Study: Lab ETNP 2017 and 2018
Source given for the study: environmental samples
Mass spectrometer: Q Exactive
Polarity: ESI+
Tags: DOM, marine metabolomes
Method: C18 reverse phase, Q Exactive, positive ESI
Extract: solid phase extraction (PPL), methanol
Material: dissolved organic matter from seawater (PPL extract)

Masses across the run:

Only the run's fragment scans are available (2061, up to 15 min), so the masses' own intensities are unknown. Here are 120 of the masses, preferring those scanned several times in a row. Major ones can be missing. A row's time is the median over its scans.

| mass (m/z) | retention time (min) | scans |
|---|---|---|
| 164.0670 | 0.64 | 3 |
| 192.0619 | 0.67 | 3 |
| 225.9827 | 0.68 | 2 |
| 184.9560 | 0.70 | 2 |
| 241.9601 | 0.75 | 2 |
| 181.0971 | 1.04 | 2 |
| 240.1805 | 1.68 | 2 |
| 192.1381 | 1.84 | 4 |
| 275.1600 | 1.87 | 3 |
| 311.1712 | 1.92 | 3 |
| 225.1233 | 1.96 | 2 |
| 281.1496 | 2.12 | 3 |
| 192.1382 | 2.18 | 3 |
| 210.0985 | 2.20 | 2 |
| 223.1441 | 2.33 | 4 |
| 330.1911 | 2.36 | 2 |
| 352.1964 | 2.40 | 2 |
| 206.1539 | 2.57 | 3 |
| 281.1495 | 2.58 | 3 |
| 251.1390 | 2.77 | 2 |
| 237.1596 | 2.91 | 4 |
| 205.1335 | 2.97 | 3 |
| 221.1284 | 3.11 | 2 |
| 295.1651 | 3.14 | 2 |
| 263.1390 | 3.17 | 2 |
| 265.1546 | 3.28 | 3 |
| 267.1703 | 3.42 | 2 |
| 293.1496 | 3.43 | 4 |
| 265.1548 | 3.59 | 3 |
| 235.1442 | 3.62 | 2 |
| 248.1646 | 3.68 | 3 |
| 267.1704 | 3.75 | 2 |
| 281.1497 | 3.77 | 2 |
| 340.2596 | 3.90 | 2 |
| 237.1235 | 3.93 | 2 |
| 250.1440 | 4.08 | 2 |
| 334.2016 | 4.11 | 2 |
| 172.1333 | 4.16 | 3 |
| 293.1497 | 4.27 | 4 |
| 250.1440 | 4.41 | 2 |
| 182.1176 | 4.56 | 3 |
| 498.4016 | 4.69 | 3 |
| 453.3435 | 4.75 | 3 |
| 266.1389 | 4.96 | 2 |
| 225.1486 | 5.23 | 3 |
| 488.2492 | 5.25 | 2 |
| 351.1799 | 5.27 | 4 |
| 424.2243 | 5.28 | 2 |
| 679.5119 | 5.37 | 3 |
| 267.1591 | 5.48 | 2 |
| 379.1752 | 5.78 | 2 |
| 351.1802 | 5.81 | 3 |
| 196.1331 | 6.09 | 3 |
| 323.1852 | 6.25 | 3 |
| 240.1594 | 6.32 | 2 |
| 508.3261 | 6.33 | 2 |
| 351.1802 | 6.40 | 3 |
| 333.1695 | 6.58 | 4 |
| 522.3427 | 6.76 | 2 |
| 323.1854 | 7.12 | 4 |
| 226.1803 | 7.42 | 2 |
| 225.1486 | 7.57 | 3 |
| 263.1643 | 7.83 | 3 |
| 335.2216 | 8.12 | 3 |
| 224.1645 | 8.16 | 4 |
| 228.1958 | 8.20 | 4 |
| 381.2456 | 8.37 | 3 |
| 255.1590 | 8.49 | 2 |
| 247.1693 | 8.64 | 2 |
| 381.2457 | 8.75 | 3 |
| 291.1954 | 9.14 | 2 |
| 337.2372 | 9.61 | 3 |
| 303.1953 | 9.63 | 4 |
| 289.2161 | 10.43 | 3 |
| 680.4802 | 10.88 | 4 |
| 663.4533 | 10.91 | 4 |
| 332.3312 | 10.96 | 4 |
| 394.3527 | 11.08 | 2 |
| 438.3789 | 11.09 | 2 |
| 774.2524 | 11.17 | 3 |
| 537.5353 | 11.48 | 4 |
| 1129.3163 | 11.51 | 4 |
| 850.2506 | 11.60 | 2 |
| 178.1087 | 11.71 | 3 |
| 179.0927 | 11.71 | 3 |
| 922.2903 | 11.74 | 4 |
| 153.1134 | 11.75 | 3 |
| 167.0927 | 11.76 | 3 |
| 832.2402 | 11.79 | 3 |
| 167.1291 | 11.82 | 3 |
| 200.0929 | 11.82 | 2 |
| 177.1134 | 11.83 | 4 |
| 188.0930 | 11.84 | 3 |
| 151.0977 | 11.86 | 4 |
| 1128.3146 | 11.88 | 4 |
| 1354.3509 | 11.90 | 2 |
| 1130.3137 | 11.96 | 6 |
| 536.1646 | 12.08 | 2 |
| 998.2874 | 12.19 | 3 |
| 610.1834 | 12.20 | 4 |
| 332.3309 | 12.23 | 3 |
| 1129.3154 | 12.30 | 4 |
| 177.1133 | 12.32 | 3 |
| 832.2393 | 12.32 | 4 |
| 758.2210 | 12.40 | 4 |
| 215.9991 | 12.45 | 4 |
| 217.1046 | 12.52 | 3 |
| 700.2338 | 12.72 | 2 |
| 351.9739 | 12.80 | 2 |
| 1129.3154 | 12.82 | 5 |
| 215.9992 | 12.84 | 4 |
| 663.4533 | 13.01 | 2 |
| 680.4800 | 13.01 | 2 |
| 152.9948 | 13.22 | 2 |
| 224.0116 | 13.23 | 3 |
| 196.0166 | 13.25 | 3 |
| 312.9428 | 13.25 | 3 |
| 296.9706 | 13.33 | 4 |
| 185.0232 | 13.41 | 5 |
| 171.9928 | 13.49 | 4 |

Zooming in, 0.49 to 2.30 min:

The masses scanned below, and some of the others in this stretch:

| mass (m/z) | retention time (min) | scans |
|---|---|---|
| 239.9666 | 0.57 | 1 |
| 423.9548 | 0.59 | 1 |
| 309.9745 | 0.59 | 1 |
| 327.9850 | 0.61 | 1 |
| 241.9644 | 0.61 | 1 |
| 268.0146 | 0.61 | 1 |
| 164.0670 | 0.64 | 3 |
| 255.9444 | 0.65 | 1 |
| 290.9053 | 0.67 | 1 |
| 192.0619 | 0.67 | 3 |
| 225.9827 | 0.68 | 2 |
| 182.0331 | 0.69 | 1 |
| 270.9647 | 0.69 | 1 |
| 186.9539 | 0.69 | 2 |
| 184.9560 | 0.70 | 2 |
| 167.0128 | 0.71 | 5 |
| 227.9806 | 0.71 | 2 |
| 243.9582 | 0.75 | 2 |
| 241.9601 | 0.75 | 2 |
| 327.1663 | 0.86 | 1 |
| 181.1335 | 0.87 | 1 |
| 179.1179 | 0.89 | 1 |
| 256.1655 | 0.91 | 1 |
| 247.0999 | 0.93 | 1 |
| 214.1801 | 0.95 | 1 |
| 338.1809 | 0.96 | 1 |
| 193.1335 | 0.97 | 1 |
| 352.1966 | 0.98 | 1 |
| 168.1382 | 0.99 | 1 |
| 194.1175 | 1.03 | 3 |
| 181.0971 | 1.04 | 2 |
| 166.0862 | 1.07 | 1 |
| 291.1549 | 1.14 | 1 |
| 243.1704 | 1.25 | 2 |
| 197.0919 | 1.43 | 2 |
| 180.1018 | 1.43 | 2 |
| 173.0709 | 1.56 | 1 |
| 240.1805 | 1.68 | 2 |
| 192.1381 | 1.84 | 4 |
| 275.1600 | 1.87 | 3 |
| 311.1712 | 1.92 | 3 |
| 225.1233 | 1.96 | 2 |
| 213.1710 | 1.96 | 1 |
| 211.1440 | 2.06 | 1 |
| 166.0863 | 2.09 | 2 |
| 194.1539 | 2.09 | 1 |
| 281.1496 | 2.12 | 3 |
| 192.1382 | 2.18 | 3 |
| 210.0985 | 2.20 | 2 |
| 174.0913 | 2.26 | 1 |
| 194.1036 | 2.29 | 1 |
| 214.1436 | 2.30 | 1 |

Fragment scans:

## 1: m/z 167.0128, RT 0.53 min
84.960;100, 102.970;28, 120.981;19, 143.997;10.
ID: Reads as inorganic or metal-containing ion.

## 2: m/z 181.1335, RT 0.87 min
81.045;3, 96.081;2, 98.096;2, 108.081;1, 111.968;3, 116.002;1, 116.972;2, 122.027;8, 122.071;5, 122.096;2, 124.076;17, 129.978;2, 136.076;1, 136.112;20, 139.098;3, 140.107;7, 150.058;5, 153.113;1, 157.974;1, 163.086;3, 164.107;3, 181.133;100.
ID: The ion is C10H17N2O+.
Annotated peaks: 81.045 C4H5N2+; 96.081 C6H10N+ (C4H7NO lost); 98.096 C6H12N+ (C4H5NO lost); 108.081 C7H10N+ (C3H7NO lost); 122.096 C8H12N+ (C2H5NO lost); 124.076 C7H10NO+ (C3H7N lost); 136.076 C8H10NO+ (C2H7N lost); 136.112 C9H14N+ (CH3NO lost); 140.107 C8H14NO+ (C2H3N lost); 164.107 C10H14NO+ (NH3 lost); 181.133 precursor

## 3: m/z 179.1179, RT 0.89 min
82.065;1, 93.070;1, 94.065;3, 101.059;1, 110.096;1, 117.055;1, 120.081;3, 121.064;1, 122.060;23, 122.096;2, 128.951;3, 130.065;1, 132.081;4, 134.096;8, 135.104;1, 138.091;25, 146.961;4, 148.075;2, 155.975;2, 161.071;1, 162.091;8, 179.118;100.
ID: The ion is C10H15N2O+.
Annotated peaks: 82.065 C5H8N+ (C5H7NO lost); 93.070 C7H9+ (C3H6N2O lost); 94.065 C6H8N+ (C4H7NO lost); 110.096 C7H12N+ (C3H3NO lost); 120.081 C8H10N+ (C2H5NO lost); 121.064 C8H9O+ (C2H6N2 lost); 122.060 C7H8NO+ (C3H7N lost); 122.096 C8H12N+ (C2H3NO lost); 130.065 C9H8N+; 132.081 C9H10N+ (CH5NO lost); 134.096 C9H12N+ (CH3NO lost); 138.091 C8H12NO+ (C2H3N lost); 148.075 C9H10NO+ (CH5N lost); 162.091 C10H12NO+ (NH3 lost); 179.118 precursor

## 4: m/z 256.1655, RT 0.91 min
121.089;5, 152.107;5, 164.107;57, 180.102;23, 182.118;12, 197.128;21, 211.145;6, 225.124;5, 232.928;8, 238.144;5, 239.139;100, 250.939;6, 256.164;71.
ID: The ion is C12H22N3O3+.
Annotated peaks: 152.107 C9H14NO+; 164.107 C10H14NO+ (C2H8N2O2 lost); 180.102 C10H14NO2+ (C2H8N2O lost); 182.118 C10H16NO2+ (C2H6N2O lost); 197.128 C10H17N2O2+ (C2H5NO lost); 211.145 C11H19N2O2+ (CH3NO lost); 225.124 C11H17N2O3+ (CH5N lost); 239.139 C12H19N2O3+ (NH3 lost); 256.164 precursor

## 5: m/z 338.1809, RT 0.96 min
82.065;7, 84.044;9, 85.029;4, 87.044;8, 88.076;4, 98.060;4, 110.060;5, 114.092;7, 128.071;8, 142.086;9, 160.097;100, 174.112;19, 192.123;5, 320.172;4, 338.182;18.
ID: The ion is C14H28NO8+.
Annotated peaks: 82.065 C5H8N+; 84.044 C4H6NO+; 85.029 C4H5O2+; 87.044 C4H7O2+; 88.076 C4H10NO+; 98.060 C5H8NO+; 110.060 C6H8NO+; 114.092 C6H12NO+; 128.071 C6H10NO2+; 142.086 C7H12NO2+; 160.097 C7H14NO3+; 174.112 C8H16NO3+; 192.123 C8H18NO4+; 338.182 precursor

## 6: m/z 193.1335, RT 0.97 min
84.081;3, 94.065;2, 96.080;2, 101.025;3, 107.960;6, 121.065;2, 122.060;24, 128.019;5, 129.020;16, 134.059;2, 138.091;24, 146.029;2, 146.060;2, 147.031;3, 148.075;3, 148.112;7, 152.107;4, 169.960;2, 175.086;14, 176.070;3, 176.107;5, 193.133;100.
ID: The ion is C11H17N2O+.
Annotated peaks: 84.081 C5H10N+; 94.065 C6H8N+ (C5H9NO lost); 96.080 C6H10N+ (C5H7NO lost); 121.065 C8H9O+ (C3H8N2 lost); 122.060 C7H8NO+ (C4H9N lost); 134.059 C8H8NO+ (C3H9N lost); 138.091 C8H12NO+ (C3H5N lost); 148.075 C9H10NO+ (C2H7N lost); 148.112 C10H14N+ (CH3NO lost); 152.107 C9H14NO+ (C2H3N lost); 176.107 C11H14NO+ (NH3 lost); 193.133 precursor

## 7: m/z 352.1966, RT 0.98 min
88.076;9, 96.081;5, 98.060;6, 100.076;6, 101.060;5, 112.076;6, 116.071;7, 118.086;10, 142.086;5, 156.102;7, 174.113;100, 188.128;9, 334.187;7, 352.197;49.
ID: The ion is C15H30NO8+. Likely class: Organooxygen compounds.
Annotated peaks: 88.076 C4H10NO+; 96.081 C6H10N+; 98.060 C5H8NO+; 100.076 C5H10NO+; 101.060 C5H9O2+; 112.076 C6H10NO+; 116.071 C5H10NO2+; 118.086 C5H12NO2+; 142.086 C7H12NO2+; 156.102 C8H14NO2+; 174.113 C8H16NO3+; 188.128 C9H18NO3+; 352.197 precursor

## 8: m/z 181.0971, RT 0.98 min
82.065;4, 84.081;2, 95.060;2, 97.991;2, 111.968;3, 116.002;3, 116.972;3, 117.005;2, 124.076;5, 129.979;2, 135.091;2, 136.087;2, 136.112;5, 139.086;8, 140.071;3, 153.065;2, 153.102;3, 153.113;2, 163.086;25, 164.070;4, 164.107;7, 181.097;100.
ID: The ion is C9H13N2O2+.
Annotated peaks: 82.065 C5H8N+ (C4H5NO2 lost); 84.081 C5H10N+ (C4H3NO2 lost); 95.060 C5H7N2+ (C4H6O2 lost); 124.076 C7H10NO+ (C2H3NO lost); 135.091 C8H11N2+ (CH2O2 lost); 139.086 C7H11N2O+ (C2H2O lost); 140.071 C7H10NO2+ (C2H3N lost); 153.065 C7H9N2O2+ (C2H4 lost); 153.102 C8H13N2O+ (CO lost); 163.086 C9H11N2O+ (H2O lost); 164.070 C9H10NO2+ (NH3 lost); 181.097 precursor

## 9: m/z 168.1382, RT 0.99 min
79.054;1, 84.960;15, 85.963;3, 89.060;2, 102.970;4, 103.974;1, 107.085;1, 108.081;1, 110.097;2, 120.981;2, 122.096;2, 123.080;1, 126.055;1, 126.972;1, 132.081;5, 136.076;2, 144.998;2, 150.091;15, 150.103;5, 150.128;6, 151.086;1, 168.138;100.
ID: Tentative composition C10H18NO+.

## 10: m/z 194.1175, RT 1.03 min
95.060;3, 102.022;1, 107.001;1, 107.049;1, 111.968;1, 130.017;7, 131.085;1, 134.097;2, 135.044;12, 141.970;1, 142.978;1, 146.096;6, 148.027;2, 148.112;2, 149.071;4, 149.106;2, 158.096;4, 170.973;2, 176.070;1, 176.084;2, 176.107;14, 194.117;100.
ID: The ion is C11H16NO2+.
Annotated peaks: 107.049 C7H7O+ (C4H9NO lost); 131.085 C10H11+ (CH5NO2 lost); 134.097 C9H12N+ (C2H4O2 lost); 135.044 C8H7O2+ (C3H9N lost); 146.096 C10H12N+ (CH4O2 lost); 148.112 C10H14N+ (CH2O2 lost); 158.096 C11H12N+ (2 H2O lost); 176.084 C11H12O2+•; 176.107 C11H14NO+ (H2O lost); 194.117 precursor

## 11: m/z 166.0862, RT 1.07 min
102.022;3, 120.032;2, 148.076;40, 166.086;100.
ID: Ion C9H12NO2+, likely [M+H]+ of C9H11NO2; structure open.
Annotated peaks: 148.076 C9H10NO+ (H2O lost); 166.086 precursor

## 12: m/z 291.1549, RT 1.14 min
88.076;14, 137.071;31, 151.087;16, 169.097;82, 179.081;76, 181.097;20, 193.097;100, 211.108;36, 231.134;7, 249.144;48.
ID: Ion C12H23N2O6+, likely [M+H]+ of C12H22N2O6; structure open.
Annotated peaks: 88.076 C4H10NO+; 137.071 C7H9N2O+; 151.087 C8H11N2O+; 169.097 C8H13N2O2+; 179.081 C9H11N2O2+; 181.097 C9H13N2O2+; 193.097 C10H13N2O2+; 211.108 C10H15N2O3+; 231.134 C10H19N2O4+ (C2H4O2 lost); 249.144 C10H21N2O5+ (C2H2O lost)

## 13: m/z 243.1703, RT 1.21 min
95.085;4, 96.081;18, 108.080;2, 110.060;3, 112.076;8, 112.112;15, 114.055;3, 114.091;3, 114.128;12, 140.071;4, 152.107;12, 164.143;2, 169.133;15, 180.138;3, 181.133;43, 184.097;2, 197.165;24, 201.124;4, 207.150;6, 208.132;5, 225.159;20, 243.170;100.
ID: The ion is C12H23N2O3+.
Annotated peaks: 95.085 C7H11+; 96.081 C6H10N+; 108.080 C7H10N+; 110.060 C6H8NO+; 112.076 C6H10NO+; 112.112 C7H14N+; 114.055 C5H8NO2+; 114.091 C6H12NO+; 114.128 C7H16N+; 140.071 C7H10NO2+; 152.107 C9H14NO+ (C3H9NO2 lost); 164.143 C11H18N+ (CH5NO3 lost); 169.133 C9H17N2O+ (C3H6O2 lost); 180.138 C11H18NO+ (CH5NO2 lost); 181.133 C10H17N2O+ (C2H6O2 lost); 184.097 C9H14NO3+ (C3H9N lost); 197.165 C11H21N2O+ (CH2O2 lost); 201.124 C9H17N2O3+ (C3H6 lost); 207.150 C12H19N2O+ (2 H2O lost); 208.132 C12H18NO2+ (H2O + NH3 lost); 243.170 precursor

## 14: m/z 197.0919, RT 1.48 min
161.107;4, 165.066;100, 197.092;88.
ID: The ion is C9H13N2O3+.
Annotated peaks: 165.066 C8H9N2O2+ (CH4O lost); 197.092 precursor

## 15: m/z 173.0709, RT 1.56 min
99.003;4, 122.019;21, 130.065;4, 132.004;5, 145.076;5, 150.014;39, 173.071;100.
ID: Tentative composition C10H9N2O+. This spectrum alone may not be enough to confirm it.

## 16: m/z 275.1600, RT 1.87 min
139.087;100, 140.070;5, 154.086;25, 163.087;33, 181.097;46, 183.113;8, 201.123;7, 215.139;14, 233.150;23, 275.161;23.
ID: The ion is C12H23N2O5+.
Annotated peaks: 139.087 C7H11N2O+; 140.070 C7H10NO2+; 154.086 C8H12NO2+; 163.087 C9H11N2O+; 181.097 C9H13N2O2+; 183.113 C9H15N2O2+ (C3H8O3 lost); 201.123 C9H17N2O3+ (C3H6O2 lost); 215.139 C10H19N2O3+ (C2H4O2 lost); 233.150 C10H21N2O4+ (C2H2O lost); 275.161 precursor

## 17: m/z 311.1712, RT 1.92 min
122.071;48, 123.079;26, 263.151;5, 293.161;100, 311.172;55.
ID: Best formula C14H22N4O4 as [M+H]+; not identified further.
Annotated peaks: 122.071 C6H8N3+; 123.079 C6H9N3+•; 263.151 C13H19N4O2+ (CH4O2 lost); 293.161 C14H21N4O3+ (H2O lost); 311.172 precursor

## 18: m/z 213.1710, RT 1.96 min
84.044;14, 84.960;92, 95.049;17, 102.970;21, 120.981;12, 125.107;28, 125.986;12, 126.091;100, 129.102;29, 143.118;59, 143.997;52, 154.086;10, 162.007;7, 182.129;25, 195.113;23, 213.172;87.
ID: Losses from the precursor: CH5N to 182.129. Fragments with one fitting formula: 143.118 C7H15N2O+, 129.102 C6H13N2O+, 126.091 C7H12NO+, 125.107 C7H13N2+, 84.044 C4H6NO+.

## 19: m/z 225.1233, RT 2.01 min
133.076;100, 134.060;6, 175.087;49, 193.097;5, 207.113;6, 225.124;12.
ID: Ion C11H17N2O3+, likely [M+H]+ of C11H16N2O3; structure open. Likely class: Benzene and substituted derivatives.
Annotated peaks: 133.076 C8H9N2+ (C3H8O3 lost); 134.060 C8H8NO+ (C3H9NO2 lost); 175.087 C10H11N2O+; 193.097 C10H13N2O2+ (CH4O lost); 207.113 C11H15N2O2+ (H2O lost); 225.124 precursor

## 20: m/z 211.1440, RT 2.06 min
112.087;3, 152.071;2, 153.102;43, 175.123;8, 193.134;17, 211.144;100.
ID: Ion C11H19N2O2+, likely [M+H]+ of C11H18N2O2; structure open.
Annotated peaks: 152.071 C8H10NO2+ (C3H9N lost); 153.102 C8H13N2O+ (C3H6O lost); 175.123 C11H15N2+ (2 H2O lost); 193.134 C11H17N2O+ (H2O lost); 211.144 precursor

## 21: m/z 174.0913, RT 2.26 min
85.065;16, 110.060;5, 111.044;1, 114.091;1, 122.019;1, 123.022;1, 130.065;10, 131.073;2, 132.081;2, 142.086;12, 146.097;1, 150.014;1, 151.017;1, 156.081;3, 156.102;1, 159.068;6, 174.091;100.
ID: The ion is C11H12NO+.
Annotated peaks: 85.065 C5H9O+ (C6H3N lost); 110.060 C6H8NO+ (C5H4 lost); 130.065 C9H8N+ (C2H4O lost); 131.073 C9H9N+•; 132.081 C9H10N+ (C2H2O lost); 146.097 C10H12N+ (CO lost); 156.081 C11H10N+ (H2O lost); 159.068 C10H9NO+•; 174.091 precursor

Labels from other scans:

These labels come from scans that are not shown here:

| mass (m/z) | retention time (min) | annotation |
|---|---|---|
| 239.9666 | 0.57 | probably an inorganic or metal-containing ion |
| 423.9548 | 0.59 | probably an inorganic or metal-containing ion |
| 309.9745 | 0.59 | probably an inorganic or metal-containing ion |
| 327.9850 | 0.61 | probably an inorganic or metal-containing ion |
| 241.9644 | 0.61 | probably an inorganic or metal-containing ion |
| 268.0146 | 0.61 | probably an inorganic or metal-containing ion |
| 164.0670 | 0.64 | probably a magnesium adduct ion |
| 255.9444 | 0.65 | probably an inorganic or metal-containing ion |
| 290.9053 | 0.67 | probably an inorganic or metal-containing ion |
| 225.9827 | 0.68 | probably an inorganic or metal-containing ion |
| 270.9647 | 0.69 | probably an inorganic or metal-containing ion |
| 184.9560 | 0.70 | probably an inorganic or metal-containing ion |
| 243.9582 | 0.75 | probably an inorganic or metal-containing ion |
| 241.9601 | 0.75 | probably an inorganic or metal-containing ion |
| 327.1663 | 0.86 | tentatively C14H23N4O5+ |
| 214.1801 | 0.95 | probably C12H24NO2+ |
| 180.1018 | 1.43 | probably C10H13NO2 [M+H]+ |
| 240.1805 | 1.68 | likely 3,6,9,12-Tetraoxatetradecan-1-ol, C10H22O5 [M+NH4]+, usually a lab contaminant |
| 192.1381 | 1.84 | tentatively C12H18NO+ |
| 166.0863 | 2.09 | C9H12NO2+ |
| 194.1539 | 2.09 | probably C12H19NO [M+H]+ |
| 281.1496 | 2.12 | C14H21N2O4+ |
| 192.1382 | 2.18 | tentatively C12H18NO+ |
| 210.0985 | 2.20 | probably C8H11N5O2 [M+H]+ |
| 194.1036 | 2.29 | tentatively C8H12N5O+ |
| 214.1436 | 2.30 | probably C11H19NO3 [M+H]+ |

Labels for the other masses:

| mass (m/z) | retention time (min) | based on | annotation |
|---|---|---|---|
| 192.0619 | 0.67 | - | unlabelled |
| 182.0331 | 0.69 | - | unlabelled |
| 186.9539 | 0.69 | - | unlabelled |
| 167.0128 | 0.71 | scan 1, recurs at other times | probably an inorganic or metal-containing ion (perhaps background, or a peak's tail) |
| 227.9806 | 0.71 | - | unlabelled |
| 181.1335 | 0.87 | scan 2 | C10H17N2O+ |
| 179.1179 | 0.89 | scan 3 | C10H15N2O+ |
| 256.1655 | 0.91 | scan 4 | C12H22N3O3+ |
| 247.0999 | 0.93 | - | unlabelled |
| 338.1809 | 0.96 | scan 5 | C14H28NO8+ |
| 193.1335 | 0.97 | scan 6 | C11H17N2O+ |
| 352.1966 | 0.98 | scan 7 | C15H30NO8+ |
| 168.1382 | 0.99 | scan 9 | tentatively C10H18NO+ |
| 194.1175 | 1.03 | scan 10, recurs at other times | C11H16NO2+ (perhaps background, or a peak's tail) |
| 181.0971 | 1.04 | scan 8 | C9H13N2O2+ |
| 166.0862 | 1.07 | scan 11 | probably C9H11NO2 [M+H]+ |
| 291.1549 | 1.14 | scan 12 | probably C12H22N2O6 [M+H]+ |
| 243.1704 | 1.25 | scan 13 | C12H23N2O3+ |
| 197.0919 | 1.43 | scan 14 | C9H13N2O3+ |
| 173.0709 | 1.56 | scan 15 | tentatively C10H9N2O+ |
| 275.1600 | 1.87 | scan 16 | C12H23N2O5+ |
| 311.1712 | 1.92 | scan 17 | probably C14H22N4O4 [M+H]+ |
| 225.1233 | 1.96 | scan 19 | probably C11H16N2O3 [M+H]+ |
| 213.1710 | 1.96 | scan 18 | unlabelled |
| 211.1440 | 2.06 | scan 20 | probably C11H18N2O2 [M+H]+ |
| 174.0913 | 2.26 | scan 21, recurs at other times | C11H12NO+ (perhaps background, or a peak's tail) |